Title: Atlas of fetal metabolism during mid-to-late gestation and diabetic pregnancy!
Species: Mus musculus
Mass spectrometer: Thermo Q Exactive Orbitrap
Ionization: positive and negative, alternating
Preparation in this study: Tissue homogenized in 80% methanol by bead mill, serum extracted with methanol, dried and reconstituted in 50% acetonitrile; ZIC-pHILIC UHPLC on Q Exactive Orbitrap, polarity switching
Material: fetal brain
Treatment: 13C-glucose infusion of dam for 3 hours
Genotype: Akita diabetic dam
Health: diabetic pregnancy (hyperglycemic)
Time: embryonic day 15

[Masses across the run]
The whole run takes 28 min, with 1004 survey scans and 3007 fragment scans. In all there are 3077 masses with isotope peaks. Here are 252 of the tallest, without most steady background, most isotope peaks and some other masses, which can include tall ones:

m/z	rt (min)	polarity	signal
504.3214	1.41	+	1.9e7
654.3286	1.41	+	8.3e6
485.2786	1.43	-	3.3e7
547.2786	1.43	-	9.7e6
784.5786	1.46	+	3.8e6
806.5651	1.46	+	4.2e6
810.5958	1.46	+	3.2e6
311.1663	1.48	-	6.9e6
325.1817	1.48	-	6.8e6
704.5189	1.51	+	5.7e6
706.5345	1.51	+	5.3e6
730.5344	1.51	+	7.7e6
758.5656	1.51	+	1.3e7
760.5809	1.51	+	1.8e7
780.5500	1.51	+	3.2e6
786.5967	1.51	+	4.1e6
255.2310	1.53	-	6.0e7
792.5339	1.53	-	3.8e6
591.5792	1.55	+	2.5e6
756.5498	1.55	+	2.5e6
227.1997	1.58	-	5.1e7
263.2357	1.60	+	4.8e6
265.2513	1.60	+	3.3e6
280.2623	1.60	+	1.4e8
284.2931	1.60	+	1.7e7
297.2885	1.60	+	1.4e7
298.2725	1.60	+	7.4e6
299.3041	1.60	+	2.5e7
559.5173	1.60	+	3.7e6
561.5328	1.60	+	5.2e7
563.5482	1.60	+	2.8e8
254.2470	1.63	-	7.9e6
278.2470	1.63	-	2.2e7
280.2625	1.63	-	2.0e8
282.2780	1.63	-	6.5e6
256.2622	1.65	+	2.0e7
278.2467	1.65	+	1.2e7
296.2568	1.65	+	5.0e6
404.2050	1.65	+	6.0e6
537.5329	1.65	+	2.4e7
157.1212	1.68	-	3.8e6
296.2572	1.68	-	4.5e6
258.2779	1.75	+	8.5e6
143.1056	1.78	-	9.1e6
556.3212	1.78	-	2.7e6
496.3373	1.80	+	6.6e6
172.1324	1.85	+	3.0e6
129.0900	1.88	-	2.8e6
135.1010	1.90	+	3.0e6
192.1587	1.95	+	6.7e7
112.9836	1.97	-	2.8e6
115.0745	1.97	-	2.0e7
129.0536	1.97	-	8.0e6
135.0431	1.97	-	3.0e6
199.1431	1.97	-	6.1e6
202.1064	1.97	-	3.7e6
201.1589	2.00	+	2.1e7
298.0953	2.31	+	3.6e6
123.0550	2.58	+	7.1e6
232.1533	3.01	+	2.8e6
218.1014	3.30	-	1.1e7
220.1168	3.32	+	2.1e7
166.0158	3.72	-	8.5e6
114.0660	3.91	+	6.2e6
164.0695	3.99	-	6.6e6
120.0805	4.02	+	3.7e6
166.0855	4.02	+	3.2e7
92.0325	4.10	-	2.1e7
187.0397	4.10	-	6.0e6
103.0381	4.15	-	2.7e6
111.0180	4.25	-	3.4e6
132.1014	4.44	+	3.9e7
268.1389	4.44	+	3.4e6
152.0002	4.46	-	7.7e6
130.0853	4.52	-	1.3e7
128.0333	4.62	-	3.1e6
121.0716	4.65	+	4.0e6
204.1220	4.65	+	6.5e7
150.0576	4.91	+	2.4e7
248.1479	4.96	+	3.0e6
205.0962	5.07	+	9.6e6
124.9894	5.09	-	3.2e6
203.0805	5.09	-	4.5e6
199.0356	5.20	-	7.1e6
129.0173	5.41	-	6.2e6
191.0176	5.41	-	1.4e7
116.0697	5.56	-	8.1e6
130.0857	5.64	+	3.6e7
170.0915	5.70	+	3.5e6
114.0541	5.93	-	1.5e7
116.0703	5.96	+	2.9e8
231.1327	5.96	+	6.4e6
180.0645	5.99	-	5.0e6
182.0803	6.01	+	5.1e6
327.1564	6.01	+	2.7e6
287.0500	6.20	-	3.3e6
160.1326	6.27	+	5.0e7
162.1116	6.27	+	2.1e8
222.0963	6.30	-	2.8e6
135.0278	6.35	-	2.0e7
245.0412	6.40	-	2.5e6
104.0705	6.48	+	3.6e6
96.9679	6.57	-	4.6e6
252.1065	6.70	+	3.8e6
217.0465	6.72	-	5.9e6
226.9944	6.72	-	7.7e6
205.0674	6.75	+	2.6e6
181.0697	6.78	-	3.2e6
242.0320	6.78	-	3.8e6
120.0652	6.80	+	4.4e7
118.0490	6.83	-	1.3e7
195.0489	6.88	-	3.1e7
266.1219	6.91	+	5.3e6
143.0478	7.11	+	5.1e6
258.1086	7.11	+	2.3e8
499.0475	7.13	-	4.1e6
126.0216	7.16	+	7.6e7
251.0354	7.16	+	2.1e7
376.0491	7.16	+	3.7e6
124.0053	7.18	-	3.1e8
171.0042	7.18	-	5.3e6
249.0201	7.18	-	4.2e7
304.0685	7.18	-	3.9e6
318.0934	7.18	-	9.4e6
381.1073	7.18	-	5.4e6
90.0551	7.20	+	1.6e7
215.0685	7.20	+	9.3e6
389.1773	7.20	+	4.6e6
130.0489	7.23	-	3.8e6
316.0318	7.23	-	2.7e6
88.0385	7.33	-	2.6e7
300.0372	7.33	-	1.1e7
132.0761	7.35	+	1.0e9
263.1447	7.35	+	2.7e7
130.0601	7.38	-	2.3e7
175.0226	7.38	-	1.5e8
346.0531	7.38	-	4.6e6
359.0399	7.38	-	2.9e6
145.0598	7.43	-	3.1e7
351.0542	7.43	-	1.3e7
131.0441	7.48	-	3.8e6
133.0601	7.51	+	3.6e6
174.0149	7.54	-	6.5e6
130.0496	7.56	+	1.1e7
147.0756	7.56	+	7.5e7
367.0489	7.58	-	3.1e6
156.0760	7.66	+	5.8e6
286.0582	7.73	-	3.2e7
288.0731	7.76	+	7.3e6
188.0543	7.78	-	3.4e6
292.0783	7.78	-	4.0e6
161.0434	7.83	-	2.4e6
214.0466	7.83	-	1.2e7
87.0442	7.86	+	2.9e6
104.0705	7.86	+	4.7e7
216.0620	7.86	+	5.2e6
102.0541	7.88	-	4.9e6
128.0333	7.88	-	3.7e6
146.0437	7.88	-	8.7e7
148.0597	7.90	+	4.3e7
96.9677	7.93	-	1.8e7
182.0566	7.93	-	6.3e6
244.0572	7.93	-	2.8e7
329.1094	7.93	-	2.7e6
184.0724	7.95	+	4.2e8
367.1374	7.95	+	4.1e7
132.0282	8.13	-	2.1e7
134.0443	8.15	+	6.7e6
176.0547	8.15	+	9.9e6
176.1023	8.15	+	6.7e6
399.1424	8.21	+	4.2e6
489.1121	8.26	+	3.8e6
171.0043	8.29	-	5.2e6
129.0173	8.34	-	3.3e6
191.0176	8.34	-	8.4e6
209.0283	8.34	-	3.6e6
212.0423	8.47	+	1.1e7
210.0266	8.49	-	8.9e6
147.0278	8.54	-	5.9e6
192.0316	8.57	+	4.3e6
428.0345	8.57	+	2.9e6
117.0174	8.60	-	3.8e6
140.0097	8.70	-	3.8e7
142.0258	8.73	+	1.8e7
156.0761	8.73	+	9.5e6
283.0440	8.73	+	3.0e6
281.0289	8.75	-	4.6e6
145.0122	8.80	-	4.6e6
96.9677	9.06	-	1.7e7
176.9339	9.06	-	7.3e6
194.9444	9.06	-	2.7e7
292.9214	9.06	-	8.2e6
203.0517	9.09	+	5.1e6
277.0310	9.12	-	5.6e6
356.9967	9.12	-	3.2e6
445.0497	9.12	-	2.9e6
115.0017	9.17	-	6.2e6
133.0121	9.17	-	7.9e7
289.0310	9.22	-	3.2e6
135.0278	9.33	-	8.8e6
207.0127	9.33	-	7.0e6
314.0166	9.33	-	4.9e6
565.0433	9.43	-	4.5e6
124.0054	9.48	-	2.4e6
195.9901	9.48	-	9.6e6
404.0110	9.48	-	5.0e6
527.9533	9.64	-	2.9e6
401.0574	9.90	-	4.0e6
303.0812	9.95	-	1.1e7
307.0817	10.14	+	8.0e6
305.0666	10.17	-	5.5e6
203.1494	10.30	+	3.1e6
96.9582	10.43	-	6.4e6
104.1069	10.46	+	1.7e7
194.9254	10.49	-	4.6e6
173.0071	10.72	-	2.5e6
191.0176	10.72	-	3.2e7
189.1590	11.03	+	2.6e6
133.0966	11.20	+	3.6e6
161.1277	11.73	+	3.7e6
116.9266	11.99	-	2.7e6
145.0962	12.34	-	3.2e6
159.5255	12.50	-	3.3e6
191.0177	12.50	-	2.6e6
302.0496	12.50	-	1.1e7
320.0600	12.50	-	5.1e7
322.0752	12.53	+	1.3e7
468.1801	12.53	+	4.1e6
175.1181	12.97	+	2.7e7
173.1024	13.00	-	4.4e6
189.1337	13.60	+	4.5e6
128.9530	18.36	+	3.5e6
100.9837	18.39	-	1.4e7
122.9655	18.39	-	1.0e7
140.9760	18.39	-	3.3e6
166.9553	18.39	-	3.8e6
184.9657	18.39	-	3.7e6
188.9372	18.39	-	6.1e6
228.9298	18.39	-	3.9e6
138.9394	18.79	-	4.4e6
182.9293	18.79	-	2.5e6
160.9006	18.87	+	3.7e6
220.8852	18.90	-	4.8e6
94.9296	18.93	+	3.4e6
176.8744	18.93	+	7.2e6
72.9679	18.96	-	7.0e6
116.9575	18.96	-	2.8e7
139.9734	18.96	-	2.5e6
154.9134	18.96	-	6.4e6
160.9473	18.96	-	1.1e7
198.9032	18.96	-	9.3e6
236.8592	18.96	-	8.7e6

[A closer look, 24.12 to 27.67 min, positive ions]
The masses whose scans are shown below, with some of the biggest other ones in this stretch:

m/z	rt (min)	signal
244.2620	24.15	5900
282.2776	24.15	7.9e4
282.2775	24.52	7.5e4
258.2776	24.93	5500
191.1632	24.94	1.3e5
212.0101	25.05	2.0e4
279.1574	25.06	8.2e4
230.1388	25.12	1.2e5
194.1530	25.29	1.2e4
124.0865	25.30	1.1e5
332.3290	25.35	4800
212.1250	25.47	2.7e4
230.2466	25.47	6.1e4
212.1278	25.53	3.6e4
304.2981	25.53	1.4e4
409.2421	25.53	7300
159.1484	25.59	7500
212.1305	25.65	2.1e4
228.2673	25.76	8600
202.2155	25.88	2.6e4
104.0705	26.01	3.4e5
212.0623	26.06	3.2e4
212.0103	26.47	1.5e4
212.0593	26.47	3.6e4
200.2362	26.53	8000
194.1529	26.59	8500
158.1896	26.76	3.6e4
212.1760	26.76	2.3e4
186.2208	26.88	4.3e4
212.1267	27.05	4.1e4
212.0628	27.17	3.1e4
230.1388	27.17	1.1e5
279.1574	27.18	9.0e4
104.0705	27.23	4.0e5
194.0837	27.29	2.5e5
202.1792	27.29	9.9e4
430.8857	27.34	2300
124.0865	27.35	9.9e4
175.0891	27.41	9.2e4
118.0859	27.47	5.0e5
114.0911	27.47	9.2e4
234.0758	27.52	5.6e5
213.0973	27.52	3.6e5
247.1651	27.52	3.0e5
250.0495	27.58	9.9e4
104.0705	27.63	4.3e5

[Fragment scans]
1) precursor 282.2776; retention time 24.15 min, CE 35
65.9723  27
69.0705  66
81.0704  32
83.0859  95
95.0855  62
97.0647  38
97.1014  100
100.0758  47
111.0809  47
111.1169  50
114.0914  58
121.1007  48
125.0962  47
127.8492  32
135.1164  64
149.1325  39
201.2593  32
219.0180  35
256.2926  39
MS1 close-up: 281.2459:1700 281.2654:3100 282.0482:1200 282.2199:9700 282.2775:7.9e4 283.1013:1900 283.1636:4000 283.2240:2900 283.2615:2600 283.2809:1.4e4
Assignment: Ion formula C18H36NO+; adduct and structure open. Estimated probability 1.00. Likely class: Fatty Acyls.
Peaks: 69.0705 C5H9+; 81.0704 C6H9+; 83.0859 C6H11+; 95.0855 C7H11+; 97.0647 C6H9O+; 97.1014 C7H13+; 100.0758 C5H10NO+; 111.0809 C7H11O+; 111.1169 C8H15+; 114.0914 C6H12NO+; 121.1007 C9H13+; 125.0962 C8H13O+; 135.1164 C10H15+; 149.1325 C11H17+

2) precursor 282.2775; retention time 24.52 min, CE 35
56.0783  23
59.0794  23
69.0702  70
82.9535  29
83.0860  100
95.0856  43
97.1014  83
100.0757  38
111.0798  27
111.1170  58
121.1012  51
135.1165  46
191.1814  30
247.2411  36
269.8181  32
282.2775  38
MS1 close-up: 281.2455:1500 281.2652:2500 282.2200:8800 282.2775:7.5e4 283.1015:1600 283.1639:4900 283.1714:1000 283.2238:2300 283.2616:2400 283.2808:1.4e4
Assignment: Ion formula C18H36NO+; adduct and structure open. Estimated probability 1.00. Likely class: Fatty Acyls.
Peaks: 69.0702 C5H9+; 83.0860 C6H11+; 95.0856 C7H11+; 97.1014 C7H13+; 100.0757 C5H10NO+; 111.0798 C7H11O+; 111.1170 C8H15+; 121.1012 C9H13+; 135.1165 C10H15+; 247.2411 C18H31+ (H2O + NH3 lost); 282.2775 C18H36NO+ (precursor)

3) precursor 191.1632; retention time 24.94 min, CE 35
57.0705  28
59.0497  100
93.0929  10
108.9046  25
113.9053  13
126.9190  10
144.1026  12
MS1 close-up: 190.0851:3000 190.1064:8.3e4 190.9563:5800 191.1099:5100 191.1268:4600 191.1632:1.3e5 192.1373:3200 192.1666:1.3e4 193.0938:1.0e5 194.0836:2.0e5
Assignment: C10H23O3+; most likely C10H22O3 as [M+H]+. No structure assigned. Estimated probability 0.96. Likely class: Organooxygen compounds.
Peaks: 57.0705 C4H9+; 59.0497 C3H7O+

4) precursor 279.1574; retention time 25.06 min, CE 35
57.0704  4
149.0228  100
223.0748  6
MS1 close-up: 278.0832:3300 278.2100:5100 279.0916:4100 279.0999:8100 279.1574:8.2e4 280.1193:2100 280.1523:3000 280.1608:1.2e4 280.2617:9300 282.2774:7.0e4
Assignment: C16H23O4+; most likely C16H22O4 as [M+H]+. No structure assigned. Estimated probability 0.70. Likely class: Benzene and substituted derivatives.
Peaks: 149.0228 C8H5O3+

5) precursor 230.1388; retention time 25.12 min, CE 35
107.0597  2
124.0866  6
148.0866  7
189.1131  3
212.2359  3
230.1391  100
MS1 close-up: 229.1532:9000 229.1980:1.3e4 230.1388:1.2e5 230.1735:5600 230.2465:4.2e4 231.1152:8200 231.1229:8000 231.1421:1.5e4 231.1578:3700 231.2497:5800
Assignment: Best ion formula, uncertain: C12H16N5+. Estimated probability 0.84.
Peaks: 107.0597 C6H7N2+; 124.0866 C6H10N3+; 148.0866 C8H10N3+ (C4H6N2 lost); 189.1131 C10H13N4+ (C2H3N lost); 230.1391 C12H16N5+ (precursor)

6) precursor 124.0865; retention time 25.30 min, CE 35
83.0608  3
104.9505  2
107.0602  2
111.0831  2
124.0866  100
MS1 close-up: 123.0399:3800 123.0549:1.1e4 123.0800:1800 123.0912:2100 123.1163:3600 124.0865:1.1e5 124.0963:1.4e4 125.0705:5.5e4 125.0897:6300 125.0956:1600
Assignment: Ion formula C6H10N3+; adduct and structure open. Estimated probability 1.00.
Peaks: 83.0608 C4H7N2+ (C2H3N lost); 107.0602 C6H7N2+ (NH3 lost); 124.0866 C6H10N3+ (precursor)

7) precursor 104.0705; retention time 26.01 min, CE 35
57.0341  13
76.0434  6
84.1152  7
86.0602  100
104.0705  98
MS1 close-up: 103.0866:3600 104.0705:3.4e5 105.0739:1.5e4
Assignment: Ion formula C4H10NO2+; adduct and structure open. Estimated probability 0.92.
Candidates for C4H9NO2 [M+H]+, with the chance of each: HBA, CC(O)CC(N)=O, p=0.22; 3-amino-2-hydroxybutanal, CC(N)C(O)C=O, p=0.07; not listed, p=0.71
Peaks: 57.0341 C3H5O+ (CH5NO lost); 86.0602 C4H8NO+ (H2O lost); 104.0705 C4H10NO2+ (precursor)

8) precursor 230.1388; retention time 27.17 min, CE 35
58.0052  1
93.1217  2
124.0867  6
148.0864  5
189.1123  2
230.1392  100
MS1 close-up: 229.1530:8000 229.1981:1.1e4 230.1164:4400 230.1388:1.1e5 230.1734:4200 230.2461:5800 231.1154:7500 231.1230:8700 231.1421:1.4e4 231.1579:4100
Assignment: Ion formula C12H16N5+; adduct and structure open. A better scan would help confirm this. Estimated probability 0.98.
Peaks: 124.0867 C6H10N3+; 148.0864 C8H10N3+ (C4H6N2 lost); 189.1123 C10H13N4+ (C2H3N lost); 230.1392 C12H16N5+ (precursor)

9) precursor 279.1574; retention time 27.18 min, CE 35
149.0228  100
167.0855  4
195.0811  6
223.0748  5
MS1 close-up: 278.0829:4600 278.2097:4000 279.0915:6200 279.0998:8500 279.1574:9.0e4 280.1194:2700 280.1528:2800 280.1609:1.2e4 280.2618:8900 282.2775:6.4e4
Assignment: C16H23O4+; most likely C16H22O4 as [M+H]+. No structure assigned. Estimated probability 0.70.
Peaks: 149.0228 C8H5O3+; 167.0855 C13H11+; 195.0811 C14H11O+

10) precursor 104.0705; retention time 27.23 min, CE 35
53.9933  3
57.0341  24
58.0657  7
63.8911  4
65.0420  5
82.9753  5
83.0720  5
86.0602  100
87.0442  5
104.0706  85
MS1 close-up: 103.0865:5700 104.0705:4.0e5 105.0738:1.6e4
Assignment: Tentatively 3-aminoisobutanoic acid, CC(CN)C(=O)O (C4H9NO2, [M+H]+). Estimated probability 0.62.
Candidates for C4H9NO2 [M+H]+, with the chance of each: 3-aminoisobutanoic acid, CC(CN)C(=O)O, p=0.62; not listed, p=0.38
Peaks: 57.0341 C3H5O+ (CH5NO lost); 58.0657 C3H8N+ (CH2O2 lost); 86.0602 C4H8NO+ (H2O lost); 87.0442 C4H7O2+ (NH3 lost); 104.0706 C4H10NO2+ (precursor)

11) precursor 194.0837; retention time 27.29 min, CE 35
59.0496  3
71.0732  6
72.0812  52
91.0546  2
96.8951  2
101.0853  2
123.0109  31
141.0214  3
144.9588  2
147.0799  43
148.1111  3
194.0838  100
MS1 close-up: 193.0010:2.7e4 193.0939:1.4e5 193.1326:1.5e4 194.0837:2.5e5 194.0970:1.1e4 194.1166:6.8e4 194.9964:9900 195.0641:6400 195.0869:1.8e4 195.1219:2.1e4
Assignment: Best ion formula, uncertain: C7H16NO3S+. Estimated probability 0.77.
Peaks: 59.0496 C3H7O+; 72.0812 C4H10N+; 91.0546 C7H7+; 123.0109 C3H7O3S+ (C4H9N lost); 194.0838 C7H16NO3S+ (precursor)

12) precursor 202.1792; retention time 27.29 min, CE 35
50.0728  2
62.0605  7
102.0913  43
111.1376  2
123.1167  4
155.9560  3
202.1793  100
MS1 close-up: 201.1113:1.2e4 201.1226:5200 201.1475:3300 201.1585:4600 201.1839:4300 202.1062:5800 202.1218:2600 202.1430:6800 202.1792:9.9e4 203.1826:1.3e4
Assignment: Likely 4-Hydroxy-1-(2-hydroxyethyl)-2,2,6,6-tetramethylpiperidine, CC1(C)CC(O)CC(C)(C)N1CCO (C11H23NO2, [M+H]+). Estimated probability 0.77. Likely class: Piperidines.
Candidates for C11H23NO2 [M+H]+, with the chance of each: 4-Hydroxy-1-(2-hydroxyethyl)-2,2,6,6-tetramethylpiperidine, CC1(C)CC(O)CC(C)(C)N1CCO, p=0.77; 1-(2-hydroxyethyl)-2,2,5,6-tetramethylpiperidin-4-ol, CC1C(O)CC(C)(C)N(CCO)C1C, p=0.04; 1-(2-hydroxyethyl)-2,2,5,5-tetramethylpiperidin-4-ol, CC1(C)CN(CCO)C(C)(C)CC1O, p=0.04; not listed, p=0.15
Peaks: 62.0605 C2H8NO+; 102.0913 C5H12NO+; 123.1167 C9H15+; 202.1793 C11H24NO2+ (precursor)

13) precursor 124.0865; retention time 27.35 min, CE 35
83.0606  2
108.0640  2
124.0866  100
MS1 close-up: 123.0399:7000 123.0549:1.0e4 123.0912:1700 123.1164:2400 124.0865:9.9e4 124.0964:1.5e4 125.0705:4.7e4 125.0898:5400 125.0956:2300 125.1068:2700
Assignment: Ion formula C6H10N3+; adduct and structure open. A better scan would help confirm this. Estimated probability 0.97.
Peaks: 83.0606 C4H7N2+ (C2H3N lost); 124.0866 C6H10N3+ (precursor)

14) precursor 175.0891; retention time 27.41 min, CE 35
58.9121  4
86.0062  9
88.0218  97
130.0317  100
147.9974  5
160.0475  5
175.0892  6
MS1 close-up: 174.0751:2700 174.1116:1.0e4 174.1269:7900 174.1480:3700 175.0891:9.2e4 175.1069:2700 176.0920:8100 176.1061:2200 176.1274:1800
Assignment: Tentatively N,N-dimethylmorpholine-4-carbothioamide, CN(C)C(=S)N1CCOCC1 (C7H14N2OS, [M+H]+). Estimated probability 0.59.
Candidates for C7H14N2OS [M+H]+, with the chance of each: N,N-dimethylmorpholine-4-carbothioamide, CN(C)C(=S)N1CCOCC1, p=0.59; not listed, p=0.41
Peaks: 86.0062 C3H4NS+ (C4H11NO lost); 88.0218 C3H6NS+ (C4H9NO lost); 130.0317 C5H8NOS+ (C2H7N lost); 175.0892 C7H15N2OS+ (precursor)

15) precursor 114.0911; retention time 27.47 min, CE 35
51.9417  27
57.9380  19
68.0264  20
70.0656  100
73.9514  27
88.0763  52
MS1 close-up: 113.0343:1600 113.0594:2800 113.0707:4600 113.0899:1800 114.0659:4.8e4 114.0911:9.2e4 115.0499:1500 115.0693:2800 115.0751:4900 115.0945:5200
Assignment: C6H12NO+; most likely C6H11NO as [M+H]+. No structure assigned. Estimated probability 0.70.
Candidates for C6H11NO [M+H]+, with the chance of each: 2,4,5-trimethyl-2,5-dihydro-1,3-oxazole, CC1=NC(C)OC1C, p=0.17; not listed, p=0.83
Peaks: 70.0656 C4H8N+ (C2H4O lost); 88.0763 C4H10NO+ (C2H2 lost)

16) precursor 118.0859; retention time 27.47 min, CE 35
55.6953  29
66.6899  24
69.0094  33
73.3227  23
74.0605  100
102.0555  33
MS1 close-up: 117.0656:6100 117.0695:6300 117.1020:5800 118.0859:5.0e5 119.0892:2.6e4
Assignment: Ion formula C5H12NO2+; adduct and structure open. Estimated probability 1.00.
Peaks: 74.0605 C3H8NO+ (C2H4O lost); 102.0555 C4H8NO2+ (CH4 lost)

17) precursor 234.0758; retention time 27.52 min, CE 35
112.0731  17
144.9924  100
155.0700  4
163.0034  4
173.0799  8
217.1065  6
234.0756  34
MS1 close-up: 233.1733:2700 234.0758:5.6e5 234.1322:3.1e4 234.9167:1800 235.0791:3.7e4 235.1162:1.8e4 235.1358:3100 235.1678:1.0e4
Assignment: Tentatively C[N+](C)(CCO)CCCS(=O)(=O)[O-] (C7H17NO4S, [M+Na]+). Estimated probability 0.59.
Candidates for C7H17NO4S [M+Na]+, with the chance of each: C[N+](C)(CCO)CCCS(=O)(=O)[O-], p=0.59; not listed, p=0.41
Peaks: 112.0731 C4H11NNaO+; 144.9924 C3H6NaO3S+ (C4H11NO lost); 234.0756 C7H17NNaO4S+ (precursor)

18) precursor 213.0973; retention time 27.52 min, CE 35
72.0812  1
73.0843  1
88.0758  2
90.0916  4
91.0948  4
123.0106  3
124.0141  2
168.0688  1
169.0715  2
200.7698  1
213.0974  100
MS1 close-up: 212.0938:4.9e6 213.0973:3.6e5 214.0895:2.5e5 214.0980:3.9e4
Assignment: Ion formula C7H18NO4S+; adduct and structure open. Estimated probability 0.98. Likely class: Organic sulfonic acids and derivatives. The selected precursor is its M+1 isotope peak.

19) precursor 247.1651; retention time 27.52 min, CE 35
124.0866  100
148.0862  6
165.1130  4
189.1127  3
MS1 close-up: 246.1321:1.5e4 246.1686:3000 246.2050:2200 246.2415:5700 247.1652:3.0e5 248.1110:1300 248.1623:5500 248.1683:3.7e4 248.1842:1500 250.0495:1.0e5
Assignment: Best ion formula, uncertain: C12H19N6+. Estimated probability 0.74.
Peaks: 124.0866 C6H10N3+; 148.0862 C8H10N3+ (C4H9N3 lost)

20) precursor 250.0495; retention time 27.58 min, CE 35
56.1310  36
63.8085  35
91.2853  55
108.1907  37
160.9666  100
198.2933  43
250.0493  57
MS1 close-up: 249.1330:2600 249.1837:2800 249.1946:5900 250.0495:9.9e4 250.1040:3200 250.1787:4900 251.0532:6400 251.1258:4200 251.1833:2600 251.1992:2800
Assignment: Ion formula C7H17KNO4S+; adduct and structure open. Another ion of the same compound would help confirm this. Much of the strong signal is not assigned to this ion.

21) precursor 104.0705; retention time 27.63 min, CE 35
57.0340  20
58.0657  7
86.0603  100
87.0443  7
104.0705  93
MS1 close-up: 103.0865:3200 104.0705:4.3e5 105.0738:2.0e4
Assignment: Tentatively 3-aminoisobutanoic acid, CC(CN)C(=O)O (C4H9NO2, [M+H]+). Estimated probability 0.62.
Candidates for C4H9NO2 [M+H]+, with the chance of each: 3-aminoisobutanoic acid, CC(CN)C(=O)O, p=0.62; not listed, p=0.38
Peaks: 57.0340 C3H5O+ (CH5NO lost); 58.0657 C3H8N+ (CH2O2 lost); 86.0603 C4H8NO+ (H2O lost); 87.0443 C4H7O2+ (NH3 lost); 104.0705 C4H10NO2+ (precursor)

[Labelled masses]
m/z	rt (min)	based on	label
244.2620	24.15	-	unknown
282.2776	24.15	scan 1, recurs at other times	C18H36NO+ (perhaps background, or a peak's tail)
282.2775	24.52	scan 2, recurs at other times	C18H36NO+ (perhaps background, or a peak's tail)
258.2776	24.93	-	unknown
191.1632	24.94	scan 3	probably C10H22O3 [M+H]+
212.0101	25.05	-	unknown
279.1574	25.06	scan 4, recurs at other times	probably C16H22O4 [M+H]+ (perhaps background, or a peak's tail)
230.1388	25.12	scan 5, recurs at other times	tentatively C12H16N5+ (perhaps background, or a peak's tail)
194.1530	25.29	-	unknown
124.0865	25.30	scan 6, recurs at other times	C6H10N3+ (perhaps background, or a peak's tail)
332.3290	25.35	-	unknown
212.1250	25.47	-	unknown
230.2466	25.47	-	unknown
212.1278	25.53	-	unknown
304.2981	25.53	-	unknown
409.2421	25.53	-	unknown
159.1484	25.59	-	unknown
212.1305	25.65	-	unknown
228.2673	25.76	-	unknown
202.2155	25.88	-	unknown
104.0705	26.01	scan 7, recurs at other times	C4H10NO2+ (perhaps background, or a peak's tail)
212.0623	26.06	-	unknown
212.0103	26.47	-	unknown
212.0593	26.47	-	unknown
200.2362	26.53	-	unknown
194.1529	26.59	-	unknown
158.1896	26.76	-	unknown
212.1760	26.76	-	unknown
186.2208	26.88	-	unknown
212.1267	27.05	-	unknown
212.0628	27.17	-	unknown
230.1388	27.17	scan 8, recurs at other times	probably C12H16N5+ (perhaps background, or a peak's tail)
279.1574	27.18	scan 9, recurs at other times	probably C16H22O4 [M+H]+ (perhaps background, or a peak's tail)
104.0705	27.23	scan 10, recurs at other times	tentatively 3-aminoisobutanoic acid, C4H9NO2 [M+H]+ (perhaps background, or a peak's tail)
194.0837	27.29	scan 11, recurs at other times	tentatively C7H16NO3S+ (perhaps background, or a peak's tail)
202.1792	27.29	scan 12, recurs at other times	likely 4-Hydroxy-1-(2-hydroxyethyl)-2,2,6,6-tetramethylpiperidine, C11H23NO2 [M+H]+, usually a lab contaminant (perhaps background, or a peak's tail)
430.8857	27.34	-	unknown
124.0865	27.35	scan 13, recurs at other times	probably C6H10N3+ (perhaps background, or a peak's tail)
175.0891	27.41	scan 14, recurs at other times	tentatively N,N-dimethylmorpholine-4-carbothioamide, C7H14N2OS [M+H]+ (perhaps background, or a peak's tail)
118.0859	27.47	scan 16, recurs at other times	C5H12NO2+ (perhaps background, or a peak's tail)
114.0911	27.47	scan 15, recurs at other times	probably C6H11NO [M+H]+ (perhaps background, or a peak's tail)
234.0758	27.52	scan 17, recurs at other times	tentatively C[N+](C)(CCO)CCCS(=O)(=O)[O-], C7H17NO4S [M+Na]+, usually a lab contaminant (perhaps background, or a peak's tail)
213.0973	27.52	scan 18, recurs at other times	perhaps an isotope peak of C7H18NO4S+ (perhaps background, or a peak's tail)
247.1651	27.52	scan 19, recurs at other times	tentatively C12H19N6+ (perhaps background, or a peak's tail)
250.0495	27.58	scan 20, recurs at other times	probably C7H17KNO4S+ (the spectrum may be mixed) (perhaps background, or a peak's tail)
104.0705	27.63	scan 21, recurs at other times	tentatively 3-aminoisobutanoic acid, C4H9NO2 [M+H]+ (perhaps background, or a peak's tail)